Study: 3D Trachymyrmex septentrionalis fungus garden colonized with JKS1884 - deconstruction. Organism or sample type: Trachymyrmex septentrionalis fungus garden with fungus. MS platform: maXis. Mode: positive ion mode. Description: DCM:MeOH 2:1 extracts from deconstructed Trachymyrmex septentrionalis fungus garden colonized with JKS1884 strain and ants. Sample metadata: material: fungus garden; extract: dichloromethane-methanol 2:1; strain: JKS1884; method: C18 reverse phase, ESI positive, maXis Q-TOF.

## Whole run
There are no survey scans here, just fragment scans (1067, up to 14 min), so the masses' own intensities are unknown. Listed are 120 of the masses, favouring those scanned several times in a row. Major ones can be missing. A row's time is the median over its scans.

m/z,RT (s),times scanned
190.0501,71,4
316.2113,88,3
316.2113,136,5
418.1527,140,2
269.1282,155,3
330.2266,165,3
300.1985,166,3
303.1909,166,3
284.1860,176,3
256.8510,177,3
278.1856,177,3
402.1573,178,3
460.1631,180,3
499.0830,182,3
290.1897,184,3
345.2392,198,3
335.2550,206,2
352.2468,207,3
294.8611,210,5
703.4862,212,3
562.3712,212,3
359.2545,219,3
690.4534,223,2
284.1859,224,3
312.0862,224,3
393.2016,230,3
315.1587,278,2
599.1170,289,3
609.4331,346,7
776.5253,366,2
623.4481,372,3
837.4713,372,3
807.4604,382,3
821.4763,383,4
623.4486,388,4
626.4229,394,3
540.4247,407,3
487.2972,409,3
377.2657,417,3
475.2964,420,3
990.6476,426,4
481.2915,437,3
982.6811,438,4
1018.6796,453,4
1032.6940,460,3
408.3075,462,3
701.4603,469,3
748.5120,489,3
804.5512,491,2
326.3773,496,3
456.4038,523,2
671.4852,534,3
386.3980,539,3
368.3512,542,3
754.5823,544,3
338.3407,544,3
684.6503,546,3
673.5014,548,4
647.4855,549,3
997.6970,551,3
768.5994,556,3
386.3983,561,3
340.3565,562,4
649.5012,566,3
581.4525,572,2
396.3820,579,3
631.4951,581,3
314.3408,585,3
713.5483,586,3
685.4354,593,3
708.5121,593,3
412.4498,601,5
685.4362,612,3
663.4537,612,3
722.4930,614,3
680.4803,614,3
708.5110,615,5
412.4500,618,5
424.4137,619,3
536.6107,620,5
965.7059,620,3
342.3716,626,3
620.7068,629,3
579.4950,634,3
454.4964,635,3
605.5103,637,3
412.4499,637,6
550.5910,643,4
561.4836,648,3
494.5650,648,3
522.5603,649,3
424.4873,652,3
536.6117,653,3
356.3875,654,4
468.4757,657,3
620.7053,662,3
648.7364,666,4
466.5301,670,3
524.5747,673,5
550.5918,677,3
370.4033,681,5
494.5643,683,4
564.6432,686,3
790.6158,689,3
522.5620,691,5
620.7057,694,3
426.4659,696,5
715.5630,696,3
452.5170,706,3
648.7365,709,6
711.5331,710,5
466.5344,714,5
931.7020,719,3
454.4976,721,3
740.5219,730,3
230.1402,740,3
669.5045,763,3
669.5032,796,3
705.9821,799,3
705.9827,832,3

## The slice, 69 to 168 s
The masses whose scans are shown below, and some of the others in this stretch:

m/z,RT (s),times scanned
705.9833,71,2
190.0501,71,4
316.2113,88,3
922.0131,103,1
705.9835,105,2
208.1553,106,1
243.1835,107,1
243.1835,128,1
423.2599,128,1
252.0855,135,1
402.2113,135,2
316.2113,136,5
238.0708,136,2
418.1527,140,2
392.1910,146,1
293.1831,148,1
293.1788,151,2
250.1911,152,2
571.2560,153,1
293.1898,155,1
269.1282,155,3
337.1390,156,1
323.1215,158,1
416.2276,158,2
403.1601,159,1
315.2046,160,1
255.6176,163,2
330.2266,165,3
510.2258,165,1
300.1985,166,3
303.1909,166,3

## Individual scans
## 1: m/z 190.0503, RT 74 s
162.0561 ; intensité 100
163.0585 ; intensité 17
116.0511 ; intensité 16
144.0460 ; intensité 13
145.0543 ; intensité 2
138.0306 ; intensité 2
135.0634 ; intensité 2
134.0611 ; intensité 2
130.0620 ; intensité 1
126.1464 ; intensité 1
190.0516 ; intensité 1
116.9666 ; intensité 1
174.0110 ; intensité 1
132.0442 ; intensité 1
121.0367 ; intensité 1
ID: Losses from the precursor: CO to 162.0561, CH2O2 to 144.0460, C2H2O3 to 116.0511. Tentative formulas, best first: C10H8NO3+ 0.71. If right, neutral C10H7NO3, [M+H]+. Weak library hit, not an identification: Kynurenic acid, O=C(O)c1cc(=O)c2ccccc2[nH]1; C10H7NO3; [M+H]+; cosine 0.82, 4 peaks.

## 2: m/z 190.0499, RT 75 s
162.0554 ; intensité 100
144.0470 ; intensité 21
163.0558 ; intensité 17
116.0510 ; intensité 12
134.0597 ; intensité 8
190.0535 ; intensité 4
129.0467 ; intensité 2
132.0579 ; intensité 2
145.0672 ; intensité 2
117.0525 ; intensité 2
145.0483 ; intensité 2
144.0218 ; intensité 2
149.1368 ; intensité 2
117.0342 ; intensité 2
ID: Ion formula probably C10H8NO3+. This spectrum alone may not be enough to confirm it.
Structure candidates for C10H7NO3 [M+H]+, most likely first:
- Kynurenic acid, O=C(O)c1cc(=O)c2ccccc2[nH]1 (0.50)
- 8-hydroxy-2-quinolinecarboxylic acid, O=C(O)c1ccc2cccc(O)c2n1 (0.03)
- not listed (0.47)
Peak assignments:
- 134.0597 C8H8NO+ (C2O2 lost)
- 162.0554 C9H8NO2+ (CO lost)

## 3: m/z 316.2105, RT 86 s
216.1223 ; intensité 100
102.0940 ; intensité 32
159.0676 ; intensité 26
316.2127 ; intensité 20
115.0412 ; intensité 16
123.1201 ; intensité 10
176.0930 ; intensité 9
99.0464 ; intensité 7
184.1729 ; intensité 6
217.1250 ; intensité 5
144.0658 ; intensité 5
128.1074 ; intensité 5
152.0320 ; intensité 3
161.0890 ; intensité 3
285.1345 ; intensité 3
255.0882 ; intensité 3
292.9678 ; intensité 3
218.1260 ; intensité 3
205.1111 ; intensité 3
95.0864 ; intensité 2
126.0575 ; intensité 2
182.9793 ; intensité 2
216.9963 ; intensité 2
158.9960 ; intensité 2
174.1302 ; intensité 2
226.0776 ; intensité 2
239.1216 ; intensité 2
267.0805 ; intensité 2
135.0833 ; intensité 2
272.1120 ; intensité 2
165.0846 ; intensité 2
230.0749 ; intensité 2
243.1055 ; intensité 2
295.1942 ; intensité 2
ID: Tentatively COC(=O)CCC(=O)OCCN1C(C)(C)CC(O)CC1(C)C (C16H29NO5, [M+H]+). A better scan would help confirm this.
Structure candidates for C16H29NO5 [M+H]+, most likely first:
- COC(=O)CCC(=O)OCCN1C(C)(C)CC(O)CC1(C)C (0.67)
- C=C(CC(=O)OC)OOCCN1C(C)(C)CC(O)CC1(C)C (0.03)
- not listed (0.30)
Peak assignments:
- 115.0412 C8H5N+•
- 128.1074 C7H14NO+
- 144.0658 C6H10NO3+
- 159.0676 C10H9NO+•
- 176.0930 C7H14NO4+
- 216.1223 C10H18NO4+
- 316.2127 C16H30NO5+ (precursor)

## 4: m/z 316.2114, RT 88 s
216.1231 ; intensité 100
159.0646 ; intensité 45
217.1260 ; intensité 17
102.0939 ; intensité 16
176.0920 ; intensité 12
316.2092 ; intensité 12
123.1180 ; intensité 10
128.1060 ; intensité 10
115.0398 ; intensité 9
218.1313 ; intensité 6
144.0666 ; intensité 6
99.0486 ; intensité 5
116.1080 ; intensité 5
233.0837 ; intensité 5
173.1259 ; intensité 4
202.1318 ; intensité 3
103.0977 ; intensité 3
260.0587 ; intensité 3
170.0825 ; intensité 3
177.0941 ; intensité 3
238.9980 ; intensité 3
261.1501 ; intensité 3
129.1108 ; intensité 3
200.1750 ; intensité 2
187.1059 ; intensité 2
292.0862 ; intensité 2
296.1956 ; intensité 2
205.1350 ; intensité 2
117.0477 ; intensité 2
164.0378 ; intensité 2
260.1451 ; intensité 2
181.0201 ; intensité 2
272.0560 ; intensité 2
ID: Tentatively COC(=O)CCC(=O)OCCN1C(C)(C)CC(O)CC1(C)C (C16H29NO5, [M+H]+).
Structure candidates for C16H29NO5 [M+H]+, most likely first:
- COC(=O)CCC(=O)OCCN1C(C)(C)CC(O)CC1(C)C (0.60)
- not listed (0.40)
Peak assignments:
- 115.0398 C5H7O3+
- 116.1080 C6H14NO+
- 123.1180 C9H15+
- 144.0666 C6H10NO3+
- 159.0646 C7H11O4+
- 176.0920 C7H14NO4+
- 216.1231 C10H18NO4+
- 316.2092 C16H30NO5+ (precursor)

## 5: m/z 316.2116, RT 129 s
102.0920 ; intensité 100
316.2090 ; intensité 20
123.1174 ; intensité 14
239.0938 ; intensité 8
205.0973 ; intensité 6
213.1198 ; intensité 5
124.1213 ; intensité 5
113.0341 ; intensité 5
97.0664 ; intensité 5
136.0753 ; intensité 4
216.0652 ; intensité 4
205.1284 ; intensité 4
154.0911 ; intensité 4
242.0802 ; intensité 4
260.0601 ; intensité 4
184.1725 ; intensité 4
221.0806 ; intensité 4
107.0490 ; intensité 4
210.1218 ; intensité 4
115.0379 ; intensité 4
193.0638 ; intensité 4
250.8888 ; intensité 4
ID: Ion C16H30NO5+, likely [M+H]+ of C16H29NO5; structure open. A better scan would help confirm this.
Structure candidates for C16H29NO5 [M+H]+, most likely first:
- COC(=O)CCC(=O)OCCN1C(C)(C)CC(O)CC1(C)C (0.09)
- CC1(C)CC(OC(=O)CCCC(=O)O)CC(C)(C)N1CCO (in silico) (0.03)
- not listed (0.88)
Peak assignments:
- 102.0920 C5H12NO+
- 123.1174 C9H15+
- 136.0753 C8H10NO+
- 316.2090 C16H30NO5+ (precursor)

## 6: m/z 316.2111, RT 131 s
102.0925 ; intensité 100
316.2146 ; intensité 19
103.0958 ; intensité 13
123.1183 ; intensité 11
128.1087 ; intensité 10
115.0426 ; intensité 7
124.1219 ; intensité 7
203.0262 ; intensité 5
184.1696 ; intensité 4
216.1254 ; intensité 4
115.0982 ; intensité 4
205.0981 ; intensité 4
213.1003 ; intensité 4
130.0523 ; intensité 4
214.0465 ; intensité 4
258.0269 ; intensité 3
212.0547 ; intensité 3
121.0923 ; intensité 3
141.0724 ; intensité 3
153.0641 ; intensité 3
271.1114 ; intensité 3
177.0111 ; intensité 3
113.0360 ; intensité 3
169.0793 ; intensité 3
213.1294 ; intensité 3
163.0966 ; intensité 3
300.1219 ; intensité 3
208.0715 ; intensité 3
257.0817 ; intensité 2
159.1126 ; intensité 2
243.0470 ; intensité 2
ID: Ion formula C16H30NO5+; adduct and structure open. A better scan would help confirm this.
Peak assignments:
- 102.0925 C5H12NO+
- 184.1696 C11H22NO+
- 316.2146 C16H30NO5+ (precursor)

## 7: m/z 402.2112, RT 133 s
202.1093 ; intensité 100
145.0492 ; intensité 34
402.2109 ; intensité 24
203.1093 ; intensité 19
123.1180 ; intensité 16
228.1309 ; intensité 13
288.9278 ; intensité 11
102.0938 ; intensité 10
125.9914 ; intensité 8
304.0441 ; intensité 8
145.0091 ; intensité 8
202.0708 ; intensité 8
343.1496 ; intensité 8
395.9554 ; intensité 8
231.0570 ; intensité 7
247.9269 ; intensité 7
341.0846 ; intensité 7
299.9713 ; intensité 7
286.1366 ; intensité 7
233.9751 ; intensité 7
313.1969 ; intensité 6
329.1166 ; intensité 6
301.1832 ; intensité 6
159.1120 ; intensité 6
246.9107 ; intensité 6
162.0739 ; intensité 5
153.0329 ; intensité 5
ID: Ion formula C19H32NO8+; adduct and structure open. A better scan would help confirm this.

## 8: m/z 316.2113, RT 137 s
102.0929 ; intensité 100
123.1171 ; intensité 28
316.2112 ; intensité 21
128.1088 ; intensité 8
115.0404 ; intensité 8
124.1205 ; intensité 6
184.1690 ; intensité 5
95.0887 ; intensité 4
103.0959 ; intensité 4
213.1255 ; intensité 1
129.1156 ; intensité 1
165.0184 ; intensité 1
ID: Ion formula C16H30NO5+; adduct and structure open. A better scan would help confirm this. Some main peaks are unassigned, so the spectrum may be mixed.

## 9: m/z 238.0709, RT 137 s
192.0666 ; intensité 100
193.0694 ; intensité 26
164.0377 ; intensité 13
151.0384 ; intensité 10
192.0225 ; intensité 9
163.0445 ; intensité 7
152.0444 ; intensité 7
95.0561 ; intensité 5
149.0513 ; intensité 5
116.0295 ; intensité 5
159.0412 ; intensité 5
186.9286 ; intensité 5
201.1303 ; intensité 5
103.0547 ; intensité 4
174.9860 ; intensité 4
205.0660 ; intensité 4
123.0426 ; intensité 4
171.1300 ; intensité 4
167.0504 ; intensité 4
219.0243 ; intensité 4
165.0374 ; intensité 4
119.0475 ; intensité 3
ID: Ion C11H12NO5+, likely [M+H]+ of C11H11NO5; structure open. A better scan would help confirm this.
Peak assignments:
- 103.0547 C8H7+
- 151.0384 C8H7O3+ (C3H5NO2 lost)
- 192.0666 C10H10NO3+ (CH2O2 lost)

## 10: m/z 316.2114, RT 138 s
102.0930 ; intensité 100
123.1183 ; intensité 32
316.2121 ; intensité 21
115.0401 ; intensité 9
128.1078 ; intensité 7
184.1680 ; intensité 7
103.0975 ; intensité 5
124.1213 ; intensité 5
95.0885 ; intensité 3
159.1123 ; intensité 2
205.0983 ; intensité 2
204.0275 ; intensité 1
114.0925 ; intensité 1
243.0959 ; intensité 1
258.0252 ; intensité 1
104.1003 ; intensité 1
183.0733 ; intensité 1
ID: Ion formula C16H30NO5+; adduct and structure open. A better scan would help confirm this. Some main peaks are unassigned, so the spectrum may be mixed.

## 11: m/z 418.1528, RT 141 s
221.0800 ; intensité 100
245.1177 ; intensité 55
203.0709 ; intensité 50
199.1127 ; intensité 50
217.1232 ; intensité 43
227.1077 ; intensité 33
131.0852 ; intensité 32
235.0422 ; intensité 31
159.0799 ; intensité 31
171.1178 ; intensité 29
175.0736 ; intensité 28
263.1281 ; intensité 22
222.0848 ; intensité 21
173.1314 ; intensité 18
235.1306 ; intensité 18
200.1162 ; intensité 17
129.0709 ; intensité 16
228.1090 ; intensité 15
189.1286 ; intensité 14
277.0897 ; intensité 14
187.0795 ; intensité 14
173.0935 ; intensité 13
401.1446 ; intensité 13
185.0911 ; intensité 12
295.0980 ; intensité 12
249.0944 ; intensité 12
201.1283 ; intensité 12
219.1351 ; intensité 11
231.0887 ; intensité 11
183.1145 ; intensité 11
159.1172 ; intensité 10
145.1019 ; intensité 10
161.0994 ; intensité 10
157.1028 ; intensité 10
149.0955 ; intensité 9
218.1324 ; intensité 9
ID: Fragments with one fitting formula: 171.1178 C13H15+, 159.1172 C12H15+, 145.1019 C11H13+, 131.0852 C10H11+, 129.0709 C10H9+. Formula: undetermined. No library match.

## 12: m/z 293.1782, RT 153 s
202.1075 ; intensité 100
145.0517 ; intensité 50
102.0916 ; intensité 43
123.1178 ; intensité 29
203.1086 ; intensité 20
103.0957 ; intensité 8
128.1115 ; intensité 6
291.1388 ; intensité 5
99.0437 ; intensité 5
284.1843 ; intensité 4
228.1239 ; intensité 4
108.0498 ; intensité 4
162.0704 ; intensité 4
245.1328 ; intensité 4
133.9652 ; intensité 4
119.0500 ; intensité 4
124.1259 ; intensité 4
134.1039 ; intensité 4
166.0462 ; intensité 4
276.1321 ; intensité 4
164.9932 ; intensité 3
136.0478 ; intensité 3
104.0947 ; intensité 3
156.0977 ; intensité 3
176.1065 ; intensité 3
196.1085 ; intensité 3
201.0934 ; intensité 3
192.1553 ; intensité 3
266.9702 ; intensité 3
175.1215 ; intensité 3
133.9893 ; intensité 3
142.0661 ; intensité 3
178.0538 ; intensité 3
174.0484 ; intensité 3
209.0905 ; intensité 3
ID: Fragments with one fitting formula: 123.1178 C9H15+. Formula: undetermined. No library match.

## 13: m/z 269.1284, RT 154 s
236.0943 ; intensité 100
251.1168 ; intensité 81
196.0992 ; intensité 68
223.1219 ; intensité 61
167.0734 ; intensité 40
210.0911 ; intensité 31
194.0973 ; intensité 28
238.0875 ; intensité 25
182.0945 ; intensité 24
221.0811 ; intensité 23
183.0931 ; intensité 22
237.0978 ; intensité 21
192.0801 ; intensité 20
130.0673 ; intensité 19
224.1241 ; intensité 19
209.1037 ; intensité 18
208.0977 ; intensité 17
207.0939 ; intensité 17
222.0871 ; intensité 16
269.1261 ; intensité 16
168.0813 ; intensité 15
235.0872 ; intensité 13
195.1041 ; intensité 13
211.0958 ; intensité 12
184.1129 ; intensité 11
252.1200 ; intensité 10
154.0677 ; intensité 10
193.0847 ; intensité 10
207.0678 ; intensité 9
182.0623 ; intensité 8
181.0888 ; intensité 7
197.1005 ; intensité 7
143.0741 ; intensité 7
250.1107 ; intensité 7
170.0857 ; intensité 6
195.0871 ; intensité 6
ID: Ion formula C16H17N2O2+; adduct and structure open. A better scan would help confirm this.

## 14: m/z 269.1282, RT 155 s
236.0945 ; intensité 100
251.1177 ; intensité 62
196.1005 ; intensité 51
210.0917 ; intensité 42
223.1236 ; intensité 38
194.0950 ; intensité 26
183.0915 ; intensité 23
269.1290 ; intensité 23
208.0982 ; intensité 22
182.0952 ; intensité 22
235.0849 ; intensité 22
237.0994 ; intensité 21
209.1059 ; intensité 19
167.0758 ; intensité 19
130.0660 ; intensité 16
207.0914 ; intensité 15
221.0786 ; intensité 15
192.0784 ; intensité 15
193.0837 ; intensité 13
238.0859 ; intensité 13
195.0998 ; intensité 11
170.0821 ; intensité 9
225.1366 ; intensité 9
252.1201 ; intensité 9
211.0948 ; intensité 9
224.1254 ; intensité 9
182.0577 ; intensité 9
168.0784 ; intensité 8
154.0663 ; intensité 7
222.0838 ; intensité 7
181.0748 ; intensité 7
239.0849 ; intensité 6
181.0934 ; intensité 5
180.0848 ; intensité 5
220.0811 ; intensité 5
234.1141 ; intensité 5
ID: Ion C16H17N2O2+, likely [M+H]+ of C16H16N2O2; structure open.
Structure candidates for C16H16N2O2 [M+H]+, most likely first:
- Rugulovasine B, CNC1Cc2c[nH]c3cccc(c23)C12C=C(C)C(=O)O2 (0.29)
- CC1=CC2(O)c3cccc4[nH]cc(c34)CC2N(C)C1=O (0.08)
- not listed (0.63)
Peak assignments:
- 130.0660 C9H8N+
- 154.0663 C11H8N+
- 183.0915 C12H11N2+ (C4H6O2 lost)
- 196.1005 C13H12N2+•
- 207.0914 C14H11N2+ (C2H6O2 lost)
- 210.0917 C14H12NO+ (C2H5NO lost)
- 223.1236 C15H15N2+ (CH2O2 lost)
- 236.0945 C15H12N2O+•
- 238.0859 C15H12NO2+ (CH5N lost)
- 251.1177 C16H15N2O+ (H2O lost)
- 269.1290 C16H17N2O2+ (precursor)

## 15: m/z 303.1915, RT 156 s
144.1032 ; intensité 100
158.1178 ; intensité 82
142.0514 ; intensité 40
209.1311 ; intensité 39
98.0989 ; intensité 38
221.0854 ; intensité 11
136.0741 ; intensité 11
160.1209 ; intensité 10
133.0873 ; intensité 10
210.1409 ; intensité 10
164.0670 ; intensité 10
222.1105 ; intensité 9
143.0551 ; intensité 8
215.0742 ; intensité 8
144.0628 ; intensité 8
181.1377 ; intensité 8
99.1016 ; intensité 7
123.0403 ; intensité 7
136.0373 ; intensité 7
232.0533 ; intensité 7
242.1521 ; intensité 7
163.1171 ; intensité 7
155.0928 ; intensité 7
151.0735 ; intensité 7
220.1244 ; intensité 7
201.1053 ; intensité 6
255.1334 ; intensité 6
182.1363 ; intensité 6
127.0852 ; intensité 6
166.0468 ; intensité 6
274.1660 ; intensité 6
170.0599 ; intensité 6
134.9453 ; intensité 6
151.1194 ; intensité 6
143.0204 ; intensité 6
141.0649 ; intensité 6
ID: Ion formula probably C14H27N2O5+. A better scan would help confirm this.

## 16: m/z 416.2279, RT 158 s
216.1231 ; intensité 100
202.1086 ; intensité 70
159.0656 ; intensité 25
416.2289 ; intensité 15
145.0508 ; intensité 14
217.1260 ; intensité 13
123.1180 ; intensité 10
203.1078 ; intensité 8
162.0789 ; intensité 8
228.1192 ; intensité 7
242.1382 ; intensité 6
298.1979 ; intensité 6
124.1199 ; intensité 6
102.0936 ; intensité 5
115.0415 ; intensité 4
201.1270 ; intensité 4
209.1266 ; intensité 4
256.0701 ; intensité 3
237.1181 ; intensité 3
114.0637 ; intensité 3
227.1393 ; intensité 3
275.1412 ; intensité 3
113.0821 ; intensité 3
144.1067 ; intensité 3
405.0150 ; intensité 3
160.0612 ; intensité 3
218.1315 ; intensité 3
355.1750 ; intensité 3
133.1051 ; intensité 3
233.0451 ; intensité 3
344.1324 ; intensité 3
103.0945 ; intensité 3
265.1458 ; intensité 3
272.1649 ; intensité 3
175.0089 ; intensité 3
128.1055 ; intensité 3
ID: Ion C20H34NO8+, likely [M+H]+ of C20H33NO8; structure open.
Structure candidates for C20H33NO8 [M+H]+, most likely first:
- COC(=O)CCC(=O)OCCN1C(C)(C)CC(OC(=O)CCC(=O)O)CC1(C)C (in silico) (0.17)
- not listed (0.83)
Peak assignments:
- 159.0656 C7H11O4+
- 201.1270 C14H17O+
- 202.1086 C9H16NO4+
- 203.1078 C13H15O2+
- 216.1231 C10H18NO4+
- 242.1382 C12H20NO4+
- 416.2289 C20H34NO8+ (precursor)

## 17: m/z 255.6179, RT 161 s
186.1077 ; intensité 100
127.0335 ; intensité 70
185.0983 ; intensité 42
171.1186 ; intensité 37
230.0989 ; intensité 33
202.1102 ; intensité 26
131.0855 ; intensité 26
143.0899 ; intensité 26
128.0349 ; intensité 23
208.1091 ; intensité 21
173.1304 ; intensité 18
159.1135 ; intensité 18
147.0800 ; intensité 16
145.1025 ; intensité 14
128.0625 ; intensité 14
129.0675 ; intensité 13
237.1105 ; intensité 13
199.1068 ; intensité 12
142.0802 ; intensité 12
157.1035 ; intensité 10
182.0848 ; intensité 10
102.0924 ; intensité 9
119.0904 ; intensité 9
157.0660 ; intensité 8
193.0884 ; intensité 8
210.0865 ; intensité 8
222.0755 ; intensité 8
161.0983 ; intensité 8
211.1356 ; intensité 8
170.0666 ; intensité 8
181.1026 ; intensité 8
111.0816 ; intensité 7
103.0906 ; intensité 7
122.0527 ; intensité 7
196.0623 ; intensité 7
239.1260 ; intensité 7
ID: Formula: undetermined. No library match.

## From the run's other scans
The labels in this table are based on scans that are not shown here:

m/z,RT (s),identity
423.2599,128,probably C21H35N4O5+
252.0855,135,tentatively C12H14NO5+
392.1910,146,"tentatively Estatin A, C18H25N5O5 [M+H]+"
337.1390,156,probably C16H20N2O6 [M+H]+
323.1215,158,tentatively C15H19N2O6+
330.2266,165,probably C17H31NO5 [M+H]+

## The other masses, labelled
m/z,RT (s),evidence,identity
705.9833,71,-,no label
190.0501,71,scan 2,tentatively C10H8NO3+
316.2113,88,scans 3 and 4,"tentatively COC(=O)CCC(=O)OCCN1C(C)(C)CC(O)CC1(C)C, C16H29NO5 [M+H]+, usually a lab contaminant"
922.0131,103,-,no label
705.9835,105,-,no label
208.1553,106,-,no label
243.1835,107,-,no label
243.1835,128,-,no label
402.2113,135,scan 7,probably C19H32NO8+
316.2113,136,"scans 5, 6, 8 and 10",probably C16H29NO5 [M+H]+
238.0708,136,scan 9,probably C11H11NO5 [M+H]+
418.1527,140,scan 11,no label
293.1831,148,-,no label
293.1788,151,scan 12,no label
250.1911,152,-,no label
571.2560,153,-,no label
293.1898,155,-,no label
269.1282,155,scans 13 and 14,probably C16H16N2O2 [M+H]+
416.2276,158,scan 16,probably C20H33NO8 [M+H]+
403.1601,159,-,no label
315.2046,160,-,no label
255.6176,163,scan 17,no label
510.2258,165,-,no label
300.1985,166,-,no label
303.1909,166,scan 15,tentatively C14H27N2O5+